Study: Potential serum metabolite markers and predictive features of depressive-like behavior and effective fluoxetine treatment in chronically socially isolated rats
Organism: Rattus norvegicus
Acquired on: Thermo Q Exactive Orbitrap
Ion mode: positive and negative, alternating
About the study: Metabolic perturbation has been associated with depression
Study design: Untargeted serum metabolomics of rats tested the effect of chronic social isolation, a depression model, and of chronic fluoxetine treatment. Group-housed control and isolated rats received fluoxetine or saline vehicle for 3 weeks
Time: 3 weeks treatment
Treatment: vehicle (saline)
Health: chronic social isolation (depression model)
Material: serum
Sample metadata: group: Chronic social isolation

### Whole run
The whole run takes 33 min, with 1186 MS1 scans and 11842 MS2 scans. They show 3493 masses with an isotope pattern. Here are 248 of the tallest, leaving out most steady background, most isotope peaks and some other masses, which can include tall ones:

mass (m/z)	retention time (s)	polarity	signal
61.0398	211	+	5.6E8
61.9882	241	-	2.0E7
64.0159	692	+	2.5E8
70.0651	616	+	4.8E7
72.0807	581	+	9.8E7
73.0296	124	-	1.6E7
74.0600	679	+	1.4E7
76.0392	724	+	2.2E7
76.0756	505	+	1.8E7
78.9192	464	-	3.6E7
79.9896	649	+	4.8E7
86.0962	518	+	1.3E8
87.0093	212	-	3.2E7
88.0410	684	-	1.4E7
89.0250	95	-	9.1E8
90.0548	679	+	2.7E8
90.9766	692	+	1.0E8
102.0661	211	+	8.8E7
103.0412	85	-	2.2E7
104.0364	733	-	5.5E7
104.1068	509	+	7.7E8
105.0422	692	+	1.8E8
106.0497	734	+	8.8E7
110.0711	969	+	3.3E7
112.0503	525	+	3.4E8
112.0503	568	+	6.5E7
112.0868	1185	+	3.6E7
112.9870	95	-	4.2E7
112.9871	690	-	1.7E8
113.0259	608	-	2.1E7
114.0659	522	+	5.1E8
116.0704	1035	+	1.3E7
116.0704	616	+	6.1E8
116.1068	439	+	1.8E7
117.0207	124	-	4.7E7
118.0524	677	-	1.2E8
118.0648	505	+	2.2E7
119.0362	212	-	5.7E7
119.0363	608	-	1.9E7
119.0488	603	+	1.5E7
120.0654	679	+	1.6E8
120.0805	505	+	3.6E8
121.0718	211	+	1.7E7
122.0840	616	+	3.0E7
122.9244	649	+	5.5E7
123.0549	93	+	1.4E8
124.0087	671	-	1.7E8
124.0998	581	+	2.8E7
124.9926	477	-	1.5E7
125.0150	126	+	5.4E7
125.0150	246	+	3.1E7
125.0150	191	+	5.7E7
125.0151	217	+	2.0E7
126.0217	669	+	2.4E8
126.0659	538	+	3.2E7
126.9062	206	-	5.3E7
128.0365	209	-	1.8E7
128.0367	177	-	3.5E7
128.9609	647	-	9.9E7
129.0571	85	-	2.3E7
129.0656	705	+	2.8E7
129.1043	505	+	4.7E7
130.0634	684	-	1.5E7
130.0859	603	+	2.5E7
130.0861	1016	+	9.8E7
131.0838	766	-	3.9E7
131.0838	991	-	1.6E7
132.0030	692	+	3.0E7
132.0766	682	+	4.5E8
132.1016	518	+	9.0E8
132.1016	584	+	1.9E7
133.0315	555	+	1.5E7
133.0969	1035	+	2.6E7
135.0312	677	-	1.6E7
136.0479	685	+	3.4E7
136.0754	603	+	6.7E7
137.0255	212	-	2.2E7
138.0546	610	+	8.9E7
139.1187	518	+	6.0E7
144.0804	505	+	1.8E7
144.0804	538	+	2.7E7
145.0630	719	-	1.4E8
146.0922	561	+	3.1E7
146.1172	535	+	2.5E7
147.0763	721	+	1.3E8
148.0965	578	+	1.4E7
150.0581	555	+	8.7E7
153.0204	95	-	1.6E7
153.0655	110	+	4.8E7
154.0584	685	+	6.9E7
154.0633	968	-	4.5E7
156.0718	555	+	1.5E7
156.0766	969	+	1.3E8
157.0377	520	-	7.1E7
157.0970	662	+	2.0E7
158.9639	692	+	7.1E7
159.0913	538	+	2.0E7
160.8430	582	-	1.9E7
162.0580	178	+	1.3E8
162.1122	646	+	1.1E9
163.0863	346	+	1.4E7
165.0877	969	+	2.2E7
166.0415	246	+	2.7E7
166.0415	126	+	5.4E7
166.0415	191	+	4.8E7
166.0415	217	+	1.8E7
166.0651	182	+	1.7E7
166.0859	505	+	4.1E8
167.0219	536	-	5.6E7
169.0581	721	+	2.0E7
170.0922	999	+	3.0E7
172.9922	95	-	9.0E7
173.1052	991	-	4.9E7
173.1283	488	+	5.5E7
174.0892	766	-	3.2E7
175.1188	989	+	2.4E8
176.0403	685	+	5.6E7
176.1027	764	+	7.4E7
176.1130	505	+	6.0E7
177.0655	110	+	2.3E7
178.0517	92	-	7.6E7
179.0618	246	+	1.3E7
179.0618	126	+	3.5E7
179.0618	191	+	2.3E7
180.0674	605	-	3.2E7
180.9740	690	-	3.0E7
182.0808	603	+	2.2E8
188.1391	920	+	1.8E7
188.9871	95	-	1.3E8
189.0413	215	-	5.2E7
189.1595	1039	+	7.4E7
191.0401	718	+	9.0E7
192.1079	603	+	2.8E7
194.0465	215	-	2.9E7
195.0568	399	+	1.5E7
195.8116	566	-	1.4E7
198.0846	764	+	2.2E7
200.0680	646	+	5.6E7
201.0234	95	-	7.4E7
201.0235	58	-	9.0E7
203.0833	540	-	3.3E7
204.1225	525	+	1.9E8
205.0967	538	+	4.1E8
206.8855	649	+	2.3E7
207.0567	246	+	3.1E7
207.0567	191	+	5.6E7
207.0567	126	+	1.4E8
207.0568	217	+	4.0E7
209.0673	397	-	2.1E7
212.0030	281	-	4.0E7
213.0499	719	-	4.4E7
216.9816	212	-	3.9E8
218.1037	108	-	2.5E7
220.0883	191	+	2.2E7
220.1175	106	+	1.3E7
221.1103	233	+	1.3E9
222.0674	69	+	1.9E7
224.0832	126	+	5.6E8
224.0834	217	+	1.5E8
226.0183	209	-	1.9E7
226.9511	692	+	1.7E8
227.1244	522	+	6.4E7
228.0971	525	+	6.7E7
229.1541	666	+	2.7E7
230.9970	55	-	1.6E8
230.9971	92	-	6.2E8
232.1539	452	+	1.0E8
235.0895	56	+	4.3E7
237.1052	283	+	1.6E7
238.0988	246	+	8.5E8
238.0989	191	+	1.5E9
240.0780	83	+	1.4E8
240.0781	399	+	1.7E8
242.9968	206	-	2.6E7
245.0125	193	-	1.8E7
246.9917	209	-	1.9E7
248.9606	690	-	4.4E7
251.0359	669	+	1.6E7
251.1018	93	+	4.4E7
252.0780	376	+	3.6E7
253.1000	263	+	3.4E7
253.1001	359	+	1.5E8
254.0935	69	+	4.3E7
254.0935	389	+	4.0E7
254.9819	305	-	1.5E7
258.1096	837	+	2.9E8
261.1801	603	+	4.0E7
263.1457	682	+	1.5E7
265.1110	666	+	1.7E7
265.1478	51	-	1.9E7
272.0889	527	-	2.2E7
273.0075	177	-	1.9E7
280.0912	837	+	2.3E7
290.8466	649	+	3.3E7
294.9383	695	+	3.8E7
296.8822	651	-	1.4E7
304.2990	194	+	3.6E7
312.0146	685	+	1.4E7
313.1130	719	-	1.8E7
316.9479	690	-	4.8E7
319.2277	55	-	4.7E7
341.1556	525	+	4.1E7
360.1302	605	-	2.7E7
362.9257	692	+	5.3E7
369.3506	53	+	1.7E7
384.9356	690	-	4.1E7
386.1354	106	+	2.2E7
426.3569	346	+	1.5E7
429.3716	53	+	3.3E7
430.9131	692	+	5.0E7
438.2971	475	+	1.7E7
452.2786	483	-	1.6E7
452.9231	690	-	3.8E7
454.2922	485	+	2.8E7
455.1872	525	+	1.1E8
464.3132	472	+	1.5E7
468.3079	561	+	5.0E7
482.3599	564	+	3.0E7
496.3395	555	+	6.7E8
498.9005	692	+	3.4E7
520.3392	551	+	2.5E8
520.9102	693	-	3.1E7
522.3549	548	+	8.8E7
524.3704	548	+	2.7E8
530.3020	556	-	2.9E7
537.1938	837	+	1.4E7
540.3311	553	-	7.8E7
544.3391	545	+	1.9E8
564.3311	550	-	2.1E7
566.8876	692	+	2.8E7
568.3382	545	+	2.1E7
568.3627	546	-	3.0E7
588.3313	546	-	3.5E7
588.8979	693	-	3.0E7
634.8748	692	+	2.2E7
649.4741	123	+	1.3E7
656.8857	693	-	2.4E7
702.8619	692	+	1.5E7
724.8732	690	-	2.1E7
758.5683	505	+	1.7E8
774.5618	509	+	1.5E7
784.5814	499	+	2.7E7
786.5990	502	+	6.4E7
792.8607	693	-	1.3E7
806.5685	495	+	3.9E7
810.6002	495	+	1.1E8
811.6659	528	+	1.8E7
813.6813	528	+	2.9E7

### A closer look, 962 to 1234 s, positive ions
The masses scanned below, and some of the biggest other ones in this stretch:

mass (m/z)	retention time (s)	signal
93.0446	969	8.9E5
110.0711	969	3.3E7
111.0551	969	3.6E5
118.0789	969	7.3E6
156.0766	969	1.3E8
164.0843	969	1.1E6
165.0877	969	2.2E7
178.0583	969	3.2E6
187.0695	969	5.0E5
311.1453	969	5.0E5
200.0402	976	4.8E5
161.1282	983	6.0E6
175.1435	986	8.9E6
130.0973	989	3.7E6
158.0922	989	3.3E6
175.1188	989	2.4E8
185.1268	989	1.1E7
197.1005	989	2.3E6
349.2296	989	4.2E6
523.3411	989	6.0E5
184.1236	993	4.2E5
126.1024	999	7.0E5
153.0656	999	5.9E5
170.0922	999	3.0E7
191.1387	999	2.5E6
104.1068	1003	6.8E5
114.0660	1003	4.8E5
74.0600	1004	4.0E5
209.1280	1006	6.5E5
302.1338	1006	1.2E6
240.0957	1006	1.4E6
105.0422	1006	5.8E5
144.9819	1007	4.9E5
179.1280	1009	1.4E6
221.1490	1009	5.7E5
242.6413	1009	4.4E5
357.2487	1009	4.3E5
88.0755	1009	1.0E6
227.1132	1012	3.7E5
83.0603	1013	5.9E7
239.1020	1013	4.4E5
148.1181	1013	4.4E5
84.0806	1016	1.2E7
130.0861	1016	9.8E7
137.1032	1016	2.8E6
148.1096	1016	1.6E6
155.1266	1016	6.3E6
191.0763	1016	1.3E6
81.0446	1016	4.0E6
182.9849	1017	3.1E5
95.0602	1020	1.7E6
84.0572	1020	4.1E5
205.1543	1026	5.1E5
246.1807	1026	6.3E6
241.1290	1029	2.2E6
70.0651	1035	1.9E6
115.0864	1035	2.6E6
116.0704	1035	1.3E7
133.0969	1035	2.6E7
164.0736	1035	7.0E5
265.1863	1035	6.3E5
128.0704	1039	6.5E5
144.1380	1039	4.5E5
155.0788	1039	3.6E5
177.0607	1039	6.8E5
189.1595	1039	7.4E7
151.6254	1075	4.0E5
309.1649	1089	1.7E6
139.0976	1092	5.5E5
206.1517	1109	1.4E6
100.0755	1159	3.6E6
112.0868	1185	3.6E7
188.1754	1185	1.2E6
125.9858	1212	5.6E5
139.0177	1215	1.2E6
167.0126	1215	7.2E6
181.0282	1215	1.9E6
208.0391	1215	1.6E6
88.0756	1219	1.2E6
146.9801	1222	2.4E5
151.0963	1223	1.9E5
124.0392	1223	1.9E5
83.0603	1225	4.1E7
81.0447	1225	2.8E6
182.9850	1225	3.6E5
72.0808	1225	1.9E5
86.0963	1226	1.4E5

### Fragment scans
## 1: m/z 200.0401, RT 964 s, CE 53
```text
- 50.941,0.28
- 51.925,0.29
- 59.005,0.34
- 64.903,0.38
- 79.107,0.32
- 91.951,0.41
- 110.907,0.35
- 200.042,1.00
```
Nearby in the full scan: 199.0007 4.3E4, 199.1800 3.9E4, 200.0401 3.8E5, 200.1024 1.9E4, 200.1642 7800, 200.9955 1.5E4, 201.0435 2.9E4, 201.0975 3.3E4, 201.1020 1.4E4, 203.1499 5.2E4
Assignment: Reads as inorganic or metal-containing ion.

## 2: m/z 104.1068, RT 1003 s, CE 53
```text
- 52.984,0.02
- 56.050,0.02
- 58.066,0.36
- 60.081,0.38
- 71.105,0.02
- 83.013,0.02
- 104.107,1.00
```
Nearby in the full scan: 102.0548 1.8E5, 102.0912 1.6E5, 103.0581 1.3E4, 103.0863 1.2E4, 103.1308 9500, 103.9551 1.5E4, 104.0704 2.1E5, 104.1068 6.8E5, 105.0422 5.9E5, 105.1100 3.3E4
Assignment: [M]+ of C5H14NO; best candidate, uncertain: Choline, C[N+](C)(C)CCO. Class: Organonitrogen compounds.
Chance of each structure for C5H14NO [M]+:
- Choline, C[N+](C)(C)CCO 0.58
- none of these 0.42
Peaks:
- m/z 104.107 C5H14NO+ (precursor)
- m/z 60.081 C3H10N+ loss of C2H4O
- m/z 58.066 C3H8N+ loss of C2H6O
- m/z 56.050 C3H6N+

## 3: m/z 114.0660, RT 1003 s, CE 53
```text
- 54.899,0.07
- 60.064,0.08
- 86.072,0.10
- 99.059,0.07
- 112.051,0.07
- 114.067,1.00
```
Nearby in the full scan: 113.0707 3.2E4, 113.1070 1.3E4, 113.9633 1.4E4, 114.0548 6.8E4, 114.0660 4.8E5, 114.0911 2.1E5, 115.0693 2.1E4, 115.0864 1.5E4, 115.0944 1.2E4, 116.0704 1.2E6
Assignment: C4H8N3O+; most likely C4H7N3O as [M+H]+. No structure assigned.

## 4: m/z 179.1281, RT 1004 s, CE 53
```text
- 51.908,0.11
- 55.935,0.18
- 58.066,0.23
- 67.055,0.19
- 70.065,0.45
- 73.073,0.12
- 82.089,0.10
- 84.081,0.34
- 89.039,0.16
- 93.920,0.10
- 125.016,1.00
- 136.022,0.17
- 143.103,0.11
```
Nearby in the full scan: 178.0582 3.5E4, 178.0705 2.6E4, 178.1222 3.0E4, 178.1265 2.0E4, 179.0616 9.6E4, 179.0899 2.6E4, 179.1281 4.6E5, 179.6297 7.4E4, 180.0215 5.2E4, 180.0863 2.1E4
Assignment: Formula: undetermined. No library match.

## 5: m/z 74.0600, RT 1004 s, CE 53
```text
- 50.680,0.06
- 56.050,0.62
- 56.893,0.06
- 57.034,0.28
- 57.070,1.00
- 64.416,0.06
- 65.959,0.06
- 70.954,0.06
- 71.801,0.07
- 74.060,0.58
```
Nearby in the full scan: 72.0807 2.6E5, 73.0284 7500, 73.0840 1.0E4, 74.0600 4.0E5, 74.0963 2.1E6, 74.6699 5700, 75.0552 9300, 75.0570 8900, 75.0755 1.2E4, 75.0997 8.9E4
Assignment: The ion is C3H8NO+. A better scan would help confirm this. The spectrum may be mixed.

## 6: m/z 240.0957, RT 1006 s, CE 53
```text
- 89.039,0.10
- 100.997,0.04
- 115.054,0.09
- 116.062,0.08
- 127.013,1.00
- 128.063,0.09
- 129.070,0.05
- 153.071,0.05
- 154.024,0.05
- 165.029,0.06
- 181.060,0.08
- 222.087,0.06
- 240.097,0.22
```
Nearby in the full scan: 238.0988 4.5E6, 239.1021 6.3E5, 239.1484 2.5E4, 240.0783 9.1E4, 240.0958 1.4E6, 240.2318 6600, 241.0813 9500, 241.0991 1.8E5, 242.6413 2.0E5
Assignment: The ion is C13H17ClNO+. The selected precursor is its M+2 isotope peak.

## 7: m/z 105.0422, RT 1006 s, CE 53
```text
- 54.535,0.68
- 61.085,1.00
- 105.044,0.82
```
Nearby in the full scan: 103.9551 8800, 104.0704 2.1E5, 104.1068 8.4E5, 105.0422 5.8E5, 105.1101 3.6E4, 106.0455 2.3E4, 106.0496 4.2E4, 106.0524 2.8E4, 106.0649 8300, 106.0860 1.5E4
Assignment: The ion is C4H6N2Na+. This ion alone may not settle the call.

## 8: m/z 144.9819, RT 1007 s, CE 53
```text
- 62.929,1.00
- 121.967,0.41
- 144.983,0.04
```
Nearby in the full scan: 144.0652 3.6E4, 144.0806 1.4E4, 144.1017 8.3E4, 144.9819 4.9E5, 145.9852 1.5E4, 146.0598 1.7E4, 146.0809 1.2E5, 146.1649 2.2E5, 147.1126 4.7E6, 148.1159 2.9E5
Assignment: Reads as inorganic or metal-containing ion. A better scan would help confirm this.

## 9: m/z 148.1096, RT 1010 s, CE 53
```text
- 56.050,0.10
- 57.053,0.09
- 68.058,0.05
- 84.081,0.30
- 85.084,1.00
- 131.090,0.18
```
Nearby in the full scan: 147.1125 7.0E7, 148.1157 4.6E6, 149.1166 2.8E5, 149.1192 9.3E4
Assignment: Formula: undetermined. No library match. The spectrum may be mixed.

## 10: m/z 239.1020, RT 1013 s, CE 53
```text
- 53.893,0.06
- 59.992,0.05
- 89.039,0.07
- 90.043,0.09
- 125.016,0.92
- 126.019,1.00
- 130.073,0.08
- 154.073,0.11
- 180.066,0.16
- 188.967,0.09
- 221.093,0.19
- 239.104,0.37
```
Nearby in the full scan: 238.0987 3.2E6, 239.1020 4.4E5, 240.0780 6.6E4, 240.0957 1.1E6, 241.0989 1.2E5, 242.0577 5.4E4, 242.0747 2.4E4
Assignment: The ion is C13H17ClNO+. The selected precursor is its M+1 isotope peak.

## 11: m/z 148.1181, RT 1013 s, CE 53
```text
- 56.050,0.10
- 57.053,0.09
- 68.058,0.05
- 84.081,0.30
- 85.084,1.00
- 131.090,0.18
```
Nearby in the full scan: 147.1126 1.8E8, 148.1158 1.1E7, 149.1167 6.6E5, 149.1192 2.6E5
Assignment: Formula: undetermined. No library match.

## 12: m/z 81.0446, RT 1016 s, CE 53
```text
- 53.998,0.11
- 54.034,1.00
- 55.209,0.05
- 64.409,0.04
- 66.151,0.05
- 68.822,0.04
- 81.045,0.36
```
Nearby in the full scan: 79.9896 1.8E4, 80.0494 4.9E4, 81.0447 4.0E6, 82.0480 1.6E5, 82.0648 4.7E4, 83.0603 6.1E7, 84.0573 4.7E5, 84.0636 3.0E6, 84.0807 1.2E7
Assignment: C4H5N2+; most likely C4H4N2 as [M+H]+. No structure assigned.
Chance of each structure for C4H4N2 [M+H]+:
- Pyrimidine, c1cncnc1 0.29
- Pyridazine, c1ccnnc1 0.07
- Pyrazine, c1cnccn1 0.07
- none of these 0.57
Peaks:
- m/z 81.045 C4H5N2+ (precursor)
- m/z 54.034 C3H4N+ loss of HCN

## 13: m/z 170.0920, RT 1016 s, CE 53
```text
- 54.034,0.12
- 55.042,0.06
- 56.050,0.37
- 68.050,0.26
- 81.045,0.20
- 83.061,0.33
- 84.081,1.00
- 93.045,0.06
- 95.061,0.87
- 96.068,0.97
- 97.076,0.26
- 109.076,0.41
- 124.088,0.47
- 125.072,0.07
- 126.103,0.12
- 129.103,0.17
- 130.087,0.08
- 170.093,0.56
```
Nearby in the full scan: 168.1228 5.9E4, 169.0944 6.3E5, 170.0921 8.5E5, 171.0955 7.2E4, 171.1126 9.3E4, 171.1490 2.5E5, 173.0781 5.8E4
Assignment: [M+H]+ of C7H11N3O2; best candidate, uncertain: 3-methylhistidine, Cn1cncc1CC(N)C(=O)O. Class: Carboxylic acids and derivatives.
Chance of each structure for C7H11N3O2 [M+H]+:
- 3-methylhistidine, Cn1cncc1CC(N)C(=O)O 0.69
- 1-Methyl-L-histidine, Cn1cnc(CC(N)C(=O)O)c1 0.19
- none of these 0.12
Peaks:
- m/z 170.093 C7H12N3O2+ (precursor)
- m/z 130.087 C6H12NO2+ loss of CN2
- m/z 126.103 C6H12N3+ loss of CO2
- m/z 125.072 C6H9N2O+ loss of CH3NO
- m/z 124.088 C6H10N3+ loss of CH2O2
- m/z 109.076 C6H9N2+ loss of CH3NO2
- m/z 97.076 C5H9N2+ loss of C2H3NO2
- m/z 95.061 C5H7N2+ loss of C2H5NO2
- m/z 93.045 C5H5N2+ loss of C2H7NO2
- m/z 84.081 C5H10N+ loss of C2H2N2O2
- m/z 83.061 C4H7N2+ loss of C3H5NO2
- m/z 81.045 C4H5N2+ loss of C3H7NO2
- m/z 68.050 C4H6N+
- m/z 56.050 C3H6N+
- m/z 54.034 C3H4N+

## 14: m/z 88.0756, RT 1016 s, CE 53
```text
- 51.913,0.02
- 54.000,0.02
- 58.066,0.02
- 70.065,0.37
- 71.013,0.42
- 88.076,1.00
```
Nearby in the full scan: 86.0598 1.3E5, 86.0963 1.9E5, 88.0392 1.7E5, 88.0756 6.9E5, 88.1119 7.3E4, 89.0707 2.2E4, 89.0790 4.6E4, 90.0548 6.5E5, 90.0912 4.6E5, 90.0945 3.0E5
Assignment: The ion is C4H10NO+. May be an in-source fragment.

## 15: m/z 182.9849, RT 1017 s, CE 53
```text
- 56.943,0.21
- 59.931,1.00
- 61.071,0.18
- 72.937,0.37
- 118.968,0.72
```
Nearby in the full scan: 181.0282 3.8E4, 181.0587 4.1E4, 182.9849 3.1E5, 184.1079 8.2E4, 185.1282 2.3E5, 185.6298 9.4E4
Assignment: Reads as inorganic or metal-containing ion.

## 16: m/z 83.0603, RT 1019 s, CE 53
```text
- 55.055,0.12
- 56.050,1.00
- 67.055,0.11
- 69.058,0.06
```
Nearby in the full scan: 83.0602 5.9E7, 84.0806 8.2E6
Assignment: The ion is C4H7N2+. A better scan would help confirm this.
Peaks:
- m/z 56.050 C3H6N+ loss of HCN

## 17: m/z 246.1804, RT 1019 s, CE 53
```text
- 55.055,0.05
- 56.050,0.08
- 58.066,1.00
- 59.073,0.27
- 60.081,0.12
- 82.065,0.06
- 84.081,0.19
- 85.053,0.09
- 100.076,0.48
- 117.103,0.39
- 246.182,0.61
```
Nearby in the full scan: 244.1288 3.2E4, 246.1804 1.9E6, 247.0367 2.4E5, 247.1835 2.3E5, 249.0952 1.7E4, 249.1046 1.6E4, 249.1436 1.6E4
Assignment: [M]+ of C11H24N3O3; best candidate, uncertain: C[N+](C)(C)CC(=O)NCCCCC(N)C(=O)O.
Chance of each structure for C11H24N3O3 [M]+:
- C[N+](C)(C)CC(=O)NCCCCC(N)C(=O)O 0.62
- C[N+](C)(C)CC(=O)NC(CCCCN)C(=O)O (in silico) 0.05
- none of these 0.33
Peaks:
- m/z 246.182 C11H24N3O3+ (precursor)
- m/z 117.103 C5H13N2O+
- m/z 100.076 C5H10NO+
- m/z 84.081 C5H10N+
- m/z 82.065 C5H8N+
- m/z 60.081 C3H10N+
- m/z 58.066 C3H8N+
- m/z 56.050 C3H6N+
- m/z 55.055 C4H7+

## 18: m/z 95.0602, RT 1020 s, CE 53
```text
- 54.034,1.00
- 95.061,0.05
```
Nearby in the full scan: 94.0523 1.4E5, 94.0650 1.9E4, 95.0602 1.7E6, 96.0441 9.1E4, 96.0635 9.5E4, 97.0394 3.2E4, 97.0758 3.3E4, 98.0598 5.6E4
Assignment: The ion is C5H7N2+. May be an in-source fragment.
Peaks:
- m/z 95.061 C5H7N2+ (precursor)
- m/z 54.034 C3H4N+ loss of C2H3N

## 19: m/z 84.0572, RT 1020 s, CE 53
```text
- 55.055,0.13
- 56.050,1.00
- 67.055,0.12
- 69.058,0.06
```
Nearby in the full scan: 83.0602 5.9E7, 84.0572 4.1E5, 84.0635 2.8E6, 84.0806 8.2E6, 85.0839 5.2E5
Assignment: Formula: undetermined. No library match. The spectrum may be mixed.

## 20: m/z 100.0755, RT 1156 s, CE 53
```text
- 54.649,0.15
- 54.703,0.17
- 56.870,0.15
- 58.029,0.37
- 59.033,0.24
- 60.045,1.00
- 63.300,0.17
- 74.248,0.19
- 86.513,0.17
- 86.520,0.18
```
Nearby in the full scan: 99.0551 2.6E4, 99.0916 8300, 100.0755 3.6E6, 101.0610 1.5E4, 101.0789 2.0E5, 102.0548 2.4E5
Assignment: The ion is C5H10NO+. May be an in-source fragment. Much of the strong signal is not assigned to this ion.

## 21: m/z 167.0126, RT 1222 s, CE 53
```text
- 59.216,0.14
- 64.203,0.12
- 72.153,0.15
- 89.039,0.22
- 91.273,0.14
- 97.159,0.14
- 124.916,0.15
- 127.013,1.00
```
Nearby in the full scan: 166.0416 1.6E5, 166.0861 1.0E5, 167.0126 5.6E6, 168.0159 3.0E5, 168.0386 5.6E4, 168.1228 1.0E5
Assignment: Reads as calcium adduct ion (CaC5H7N2O2+). A better scan would help confirm this.

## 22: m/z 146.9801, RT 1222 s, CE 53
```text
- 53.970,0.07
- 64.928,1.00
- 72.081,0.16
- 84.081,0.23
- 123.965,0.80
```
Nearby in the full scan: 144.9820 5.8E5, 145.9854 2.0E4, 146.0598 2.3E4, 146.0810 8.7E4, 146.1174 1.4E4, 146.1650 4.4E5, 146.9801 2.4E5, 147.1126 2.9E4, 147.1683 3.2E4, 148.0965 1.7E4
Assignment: Reads as inorganic or metal-containing ion.

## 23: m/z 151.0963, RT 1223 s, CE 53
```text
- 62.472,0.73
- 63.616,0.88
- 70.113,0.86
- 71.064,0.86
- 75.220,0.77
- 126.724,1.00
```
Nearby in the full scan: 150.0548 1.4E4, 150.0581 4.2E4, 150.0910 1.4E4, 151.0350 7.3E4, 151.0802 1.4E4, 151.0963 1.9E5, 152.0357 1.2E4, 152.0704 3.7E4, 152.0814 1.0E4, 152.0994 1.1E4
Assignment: Best ion formula, uncertain: C6H15O4+. A better scan would help confirm this. Much of the strong signal is not assigned to this ion.

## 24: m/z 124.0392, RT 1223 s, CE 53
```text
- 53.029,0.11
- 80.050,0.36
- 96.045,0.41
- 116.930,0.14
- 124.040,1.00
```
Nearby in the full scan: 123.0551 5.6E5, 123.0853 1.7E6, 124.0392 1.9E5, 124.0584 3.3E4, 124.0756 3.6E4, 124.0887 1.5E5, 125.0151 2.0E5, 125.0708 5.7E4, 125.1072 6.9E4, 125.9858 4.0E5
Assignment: [M+H]+ of C6H5NO2; a weak lead is nicotinic acid, O=C(O)c1cccnc1 or something close to it. The spectrum may be mixed.
Chance of each structure for C6H5NO2 [M+H]+:
- nicotinic acid, O=C(O)c1cccnc1 0.48
- Isonicotinic acid, O=C(O)c1ccncc1 0.20
- none of these 0.32
Peaks:
- m/z 124.040 C6H6NO2+ (precursor)
- m/z 96.045 C5H6NO+ loss of CO
- m/z 80.050 C5H6N+ loss of CO2

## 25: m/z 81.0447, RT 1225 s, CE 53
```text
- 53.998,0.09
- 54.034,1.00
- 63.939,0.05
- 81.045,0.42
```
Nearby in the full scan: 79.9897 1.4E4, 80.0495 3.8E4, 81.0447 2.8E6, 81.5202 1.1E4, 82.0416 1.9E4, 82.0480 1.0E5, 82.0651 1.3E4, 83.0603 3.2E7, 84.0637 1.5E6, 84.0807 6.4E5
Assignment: C4H5N2+; most likely C4H4N2 as [M+H]+. No structure assigned.
Chance of each structure for C4H4N2 [M+H]+:
- Pyrimidine, c1cncnc1 0.37
- Pyrazine, c1cnccn1 0.24
- Pyridazine, c1ccnnc1 0.08
- none of these 0.31
Peaks:
- m/z 81.045 C4H5N2+ (precursor)
- m/z 54.034 C3H4N+ loss of HCN

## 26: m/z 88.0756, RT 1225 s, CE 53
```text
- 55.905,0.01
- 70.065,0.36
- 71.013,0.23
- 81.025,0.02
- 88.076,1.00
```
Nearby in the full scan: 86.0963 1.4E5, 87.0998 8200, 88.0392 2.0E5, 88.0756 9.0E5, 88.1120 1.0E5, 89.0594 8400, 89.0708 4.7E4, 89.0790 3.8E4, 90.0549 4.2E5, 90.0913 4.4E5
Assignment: C4H10NO+; most likely C4H9NO as [M+H]+. No structure assigned.
Chance of each structure for C4H9NO [M+H]+:
- 2-(1-Aziridinyl)ethanol, OCCN1CC1 0.26
- 1-aminocyclobutan-1-ol, NC1(O)CCC1 0.06
- 2-aminobut-3-en-2-ol, C=CC(C)(N)O 0.04
- none of these 0.64
Peaks:
- m/z 88.076 C4H10NO+ (precursor)
- m/z 70.065 C4H8N+ loss of H2O

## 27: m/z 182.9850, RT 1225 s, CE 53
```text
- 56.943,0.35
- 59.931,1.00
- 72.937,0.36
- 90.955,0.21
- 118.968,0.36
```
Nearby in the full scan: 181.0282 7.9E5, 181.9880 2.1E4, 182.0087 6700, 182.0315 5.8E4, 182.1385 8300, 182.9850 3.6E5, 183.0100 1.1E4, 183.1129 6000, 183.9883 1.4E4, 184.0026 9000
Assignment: Reads as inorganic or metal-containing ion.

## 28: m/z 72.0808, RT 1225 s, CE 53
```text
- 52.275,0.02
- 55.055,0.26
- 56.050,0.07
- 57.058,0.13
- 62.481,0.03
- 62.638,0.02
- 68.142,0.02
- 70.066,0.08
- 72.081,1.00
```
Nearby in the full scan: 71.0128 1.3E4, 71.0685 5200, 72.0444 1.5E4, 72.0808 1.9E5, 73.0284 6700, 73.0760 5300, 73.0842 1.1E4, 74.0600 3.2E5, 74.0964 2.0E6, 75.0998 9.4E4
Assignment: The ion is C4H10N+.
Peaks:
- m/z 72.081 C4H10N+ (precursor)
- m/z 56.050 C3H6N+ loss of CH4
- m/z 55.055 C4H7+ loss of NH3

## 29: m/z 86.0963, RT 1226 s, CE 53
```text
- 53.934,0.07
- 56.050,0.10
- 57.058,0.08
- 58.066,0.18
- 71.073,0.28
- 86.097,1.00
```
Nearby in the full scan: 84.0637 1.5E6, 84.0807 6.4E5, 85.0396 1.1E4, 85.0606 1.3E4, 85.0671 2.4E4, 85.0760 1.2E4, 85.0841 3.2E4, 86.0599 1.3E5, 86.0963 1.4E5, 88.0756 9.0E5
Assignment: C5H12N+; most likely C5H11N as [M+H]+. No structure assigned. The spectrum may be mixed.
Chance of each structure for C5H11N [M+H]+:
- pent-1-en-2-amine, C=C(N)CCC 0.08
- 1,2-dimethylcyclopropan-1-amine, CC1CC1(C)N 0.04
- none of these 0.88
Peaks:
- m/z 86.097 C5H12N+ (precursor)
- m/z 58.066 C3H8N+ loss of C2H4
- m/z 56.050 C3H6N+ loss of C2H6

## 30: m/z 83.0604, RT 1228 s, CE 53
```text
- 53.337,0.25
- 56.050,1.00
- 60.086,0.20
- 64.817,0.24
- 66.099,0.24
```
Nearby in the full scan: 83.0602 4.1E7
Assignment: C4H7N2+; most likely C4H6N2 as [M+H]+. No structure assigned.
Chance of each structure for C4H6N2 [M+H]+:
- Fomepizole, Cc1cn[nH]c1 0.41
- 1-Methylimidazole, Cn1ccnc1 0.14
- 4-methylimidazole, Cc1cnc[nH]1 0.07
- none of these 0.38
Peaks:
- m/z 56.050 C3H6N+ loss of HCN

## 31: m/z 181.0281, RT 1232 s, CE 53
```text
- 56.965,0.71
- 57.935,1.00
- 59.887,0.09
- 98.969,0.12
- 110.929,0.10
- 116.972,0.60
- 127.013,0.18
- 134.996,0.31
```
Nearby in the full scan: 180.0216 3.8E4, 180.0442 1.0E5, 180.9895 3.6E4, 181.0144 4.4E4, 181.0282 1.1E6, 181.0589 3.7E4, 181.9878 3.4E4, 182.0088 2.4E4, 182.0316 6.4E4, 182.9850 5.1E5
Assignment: Reads as inorganic or metal-containing ion.

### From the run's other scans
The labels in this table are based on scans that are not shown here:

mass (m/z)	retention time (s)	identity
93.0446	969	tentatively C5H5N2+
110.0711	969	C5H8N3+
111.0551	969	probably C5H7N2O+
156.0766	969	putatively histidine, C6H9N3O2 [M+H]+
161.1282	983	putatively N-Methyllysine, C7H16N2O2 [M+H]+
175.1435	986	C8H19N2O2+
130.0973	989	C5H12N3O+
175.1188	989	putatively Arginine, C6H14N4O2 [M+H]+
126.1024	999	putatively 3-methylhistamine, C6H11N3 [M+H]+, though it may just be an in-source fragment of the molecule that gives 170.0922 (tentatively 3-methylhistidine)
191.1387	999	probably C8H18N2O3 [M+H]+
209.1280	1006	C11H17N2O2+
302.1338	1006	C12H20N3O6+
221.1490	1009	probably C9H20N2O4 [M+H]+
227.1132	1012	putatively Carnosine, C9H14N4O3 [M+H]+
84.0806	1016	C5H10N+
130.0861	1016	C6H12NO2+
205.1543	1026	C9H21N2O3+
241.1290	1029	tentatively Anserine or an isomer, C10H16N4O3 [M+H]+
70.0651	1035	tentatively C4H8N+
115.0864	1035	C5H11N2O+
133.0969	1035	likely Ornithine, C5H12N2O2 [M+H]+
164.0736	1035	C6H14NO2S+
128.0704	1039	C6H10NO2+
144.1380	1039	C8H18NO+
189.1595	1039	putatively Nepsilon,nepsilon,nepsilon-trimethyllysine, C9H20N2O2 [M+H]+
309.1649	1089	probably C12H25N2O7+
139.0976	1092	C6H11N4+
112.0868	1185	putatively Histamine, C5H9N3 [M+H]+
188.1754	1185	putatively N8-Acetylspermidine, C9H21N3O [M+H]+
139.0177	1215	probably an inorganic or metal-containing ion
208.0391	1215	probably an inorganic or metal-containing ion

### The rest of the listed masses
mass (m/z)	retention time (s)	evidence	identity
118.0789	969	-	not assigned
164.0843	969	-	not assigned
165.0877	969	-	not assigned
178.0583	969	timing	probably [M+Na]+ of the molecule that gives 156.0766 (putatively histidine)
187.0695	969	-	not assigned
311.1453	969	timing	probably [2M+H]+ of the molecule that gives 156.0766 (putatively histidine)
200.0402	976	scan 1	probably an inorganic or metal-containing ion
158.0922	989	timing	probably [M+H-NH3]+ of the molecule that gives 175.1188 (putatively Arginine)
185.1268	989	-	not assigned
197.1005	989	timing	probably [M+Na]+ of the molecule that gives 175.1188 (putatively Arginine)
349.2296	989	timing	probably [2M+H]+ of the molecule that gives 175.1188 (putatively Arginine)
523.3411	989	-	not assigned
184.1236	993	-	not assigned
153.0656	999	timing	probably [M+H-NH3]+ of the molecule that gives 170.0922 (tentatively 3-methylhistidine)
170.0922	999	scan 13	tentatively 3-methylhistidine, C7H11N3O2 [M+H]+
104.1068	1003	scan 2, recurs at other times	tentatively Choline, C5H14NO [M]+ (perhaps background, or a peak's tail)
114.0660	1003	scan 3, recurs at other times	probably C4H7N3O [M+H]+ (perhaps background, or a peak's tail)
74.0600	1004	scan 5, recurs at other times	probably C3H8NO+ (the spectrum may be mixed) (perhaps background, or a peak's tail)
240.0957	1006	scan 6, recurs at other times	perhaps an isotope peak of C13H17ClNO+ (perhaps background, or a peak's tail)
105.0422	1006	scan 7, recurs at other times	probably C4H6N2Na+ (perhaps background, or a peak's tail)
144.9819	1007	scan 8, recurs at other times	probably an inorganic or metal-containing ion (perhaps background, or a peak's tail)
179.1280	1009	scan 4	not assigned
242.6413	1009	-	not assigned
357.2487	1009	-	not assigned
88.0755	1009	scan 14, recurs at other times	probably C4H10NO+ (perhaps background, or a peak's tail)
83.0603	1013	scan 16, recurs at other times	probably C4H7N2+ (perhaps background, or a peak's tail)
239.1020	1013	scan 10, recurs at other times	perhaps an isotope peak of C13H17ClNO+ (perhaps background, or a peak's tail)
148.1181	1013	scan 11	not assigned
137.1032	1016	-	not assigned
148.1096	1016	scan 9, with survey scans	probably an isotope peak of 147.1126
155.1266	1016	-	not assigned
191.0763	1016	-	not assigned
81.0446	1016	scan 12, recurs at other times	probably C4H4N2 [M+H]+ (perhaps background, or a peak's tail)
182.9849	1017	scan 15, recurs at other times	probably an inorganic or metal-containing ion (perhaps background, or a peak's tail)
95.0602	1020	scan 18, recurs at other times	C5H7N2+ (perhaps background, or a peak's tail)
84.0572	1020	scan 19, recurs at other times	not assigned (perhaps background, or a peak's tail)
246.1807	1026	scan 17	tentatively C[N+](C)(C)CC(=O)NCCCCC(N)C(=O)O, C11H24N3O3 [M]+
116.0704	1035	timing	probably [M+H-NH3]+ of the molecule that gives 133.0969 (likely Ornithine)
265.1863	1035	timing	probably [2M+H]+ of the molecule that gives 133.0969 (likely Ornithine)
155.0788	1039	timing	probably [M+Na]+ of the molecule that gives 133.0969 (likely Ornithine)
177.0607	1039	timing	probably [M+2Na-H]+ of the molecule that gives 133.0969 (likely Ornithine)
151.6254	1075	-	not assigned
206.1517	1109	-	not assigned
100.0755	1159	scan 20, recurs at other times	probably C5H10NO+ (the spectrum may be mixed) (perhaps background, or a peak's tail)
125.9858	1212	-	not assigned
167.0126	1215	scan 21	probably a calcium adduct ion
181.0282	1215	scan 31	probably an inorganic or metal-containing ion
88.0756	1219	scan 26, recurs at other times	probably C4H9NO [M+H]+ (perhaps background, or a peak's tail)
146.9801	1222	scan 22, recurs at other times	probably an inorganic or metal-containing ion (perhaps background, or a peak's tail)
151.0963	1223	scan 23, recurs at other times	tentatively C6H15O4+ (the spectrum may be mixed) (perhaps background, or a peak's tail)
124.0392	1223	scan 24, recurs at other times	tentatively nicotinic acid or an isomer, C6H5NO2 [M+H]+ (the spectrum may be mixed) (perhaps background, or a peak's tail)
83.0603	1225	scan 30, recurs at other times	probably C4H6N2 [M+H]+ (perhaps background, or a peak's tail)
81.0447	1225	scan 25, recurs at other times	probably C4H4N2 [M+H]+ (perhaps background, or a peak's tail)
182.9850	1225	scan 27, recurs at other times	probably an inorganic or metal-containing ion (perhaps background, or a peak's tail)
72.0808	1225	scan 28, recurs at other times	C4H10N+ (perhaps background, or a peak's tail)
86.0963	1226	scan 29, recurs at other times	probably C5H11N [M+H]+ (the spectrum may be mixed) (perhaps background, or a peak's tail)

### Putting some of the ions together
- At 969 s, 3 masses probably come from one molecule, putatively histidine (C6H9N3O2): 156.0766 [M+H]+, 178.0583 [M+Na]+ and 311.1453 [2M+H]+.
- At 989 s, 4 masses probably come from one molecule, putatively Arginine (C6H14N4O2): 175.1188 [M+H]+, 197.1005 [M+Na]+, 349.2296 [2M+H]+ and 158.0922 [M+H-NH3]+.
- At 999 s, 2 masses probably come from one molecule, tentatively 3-methylhistidine (C7H11N3O2): 170.0922 [M+H]+ and 153.0656 [M+H-NH3]+.
- At 1035 s, 5 masses probably come from one molecule, likely Ornithine (C5H12N2O2): 133.0969 [M+H]+, 155.0788 [M+Na]+, 177.0607 [M+2Na-H]+, 265.1863 [2M+H]+ and 116.0704 [M+H-NH3]+.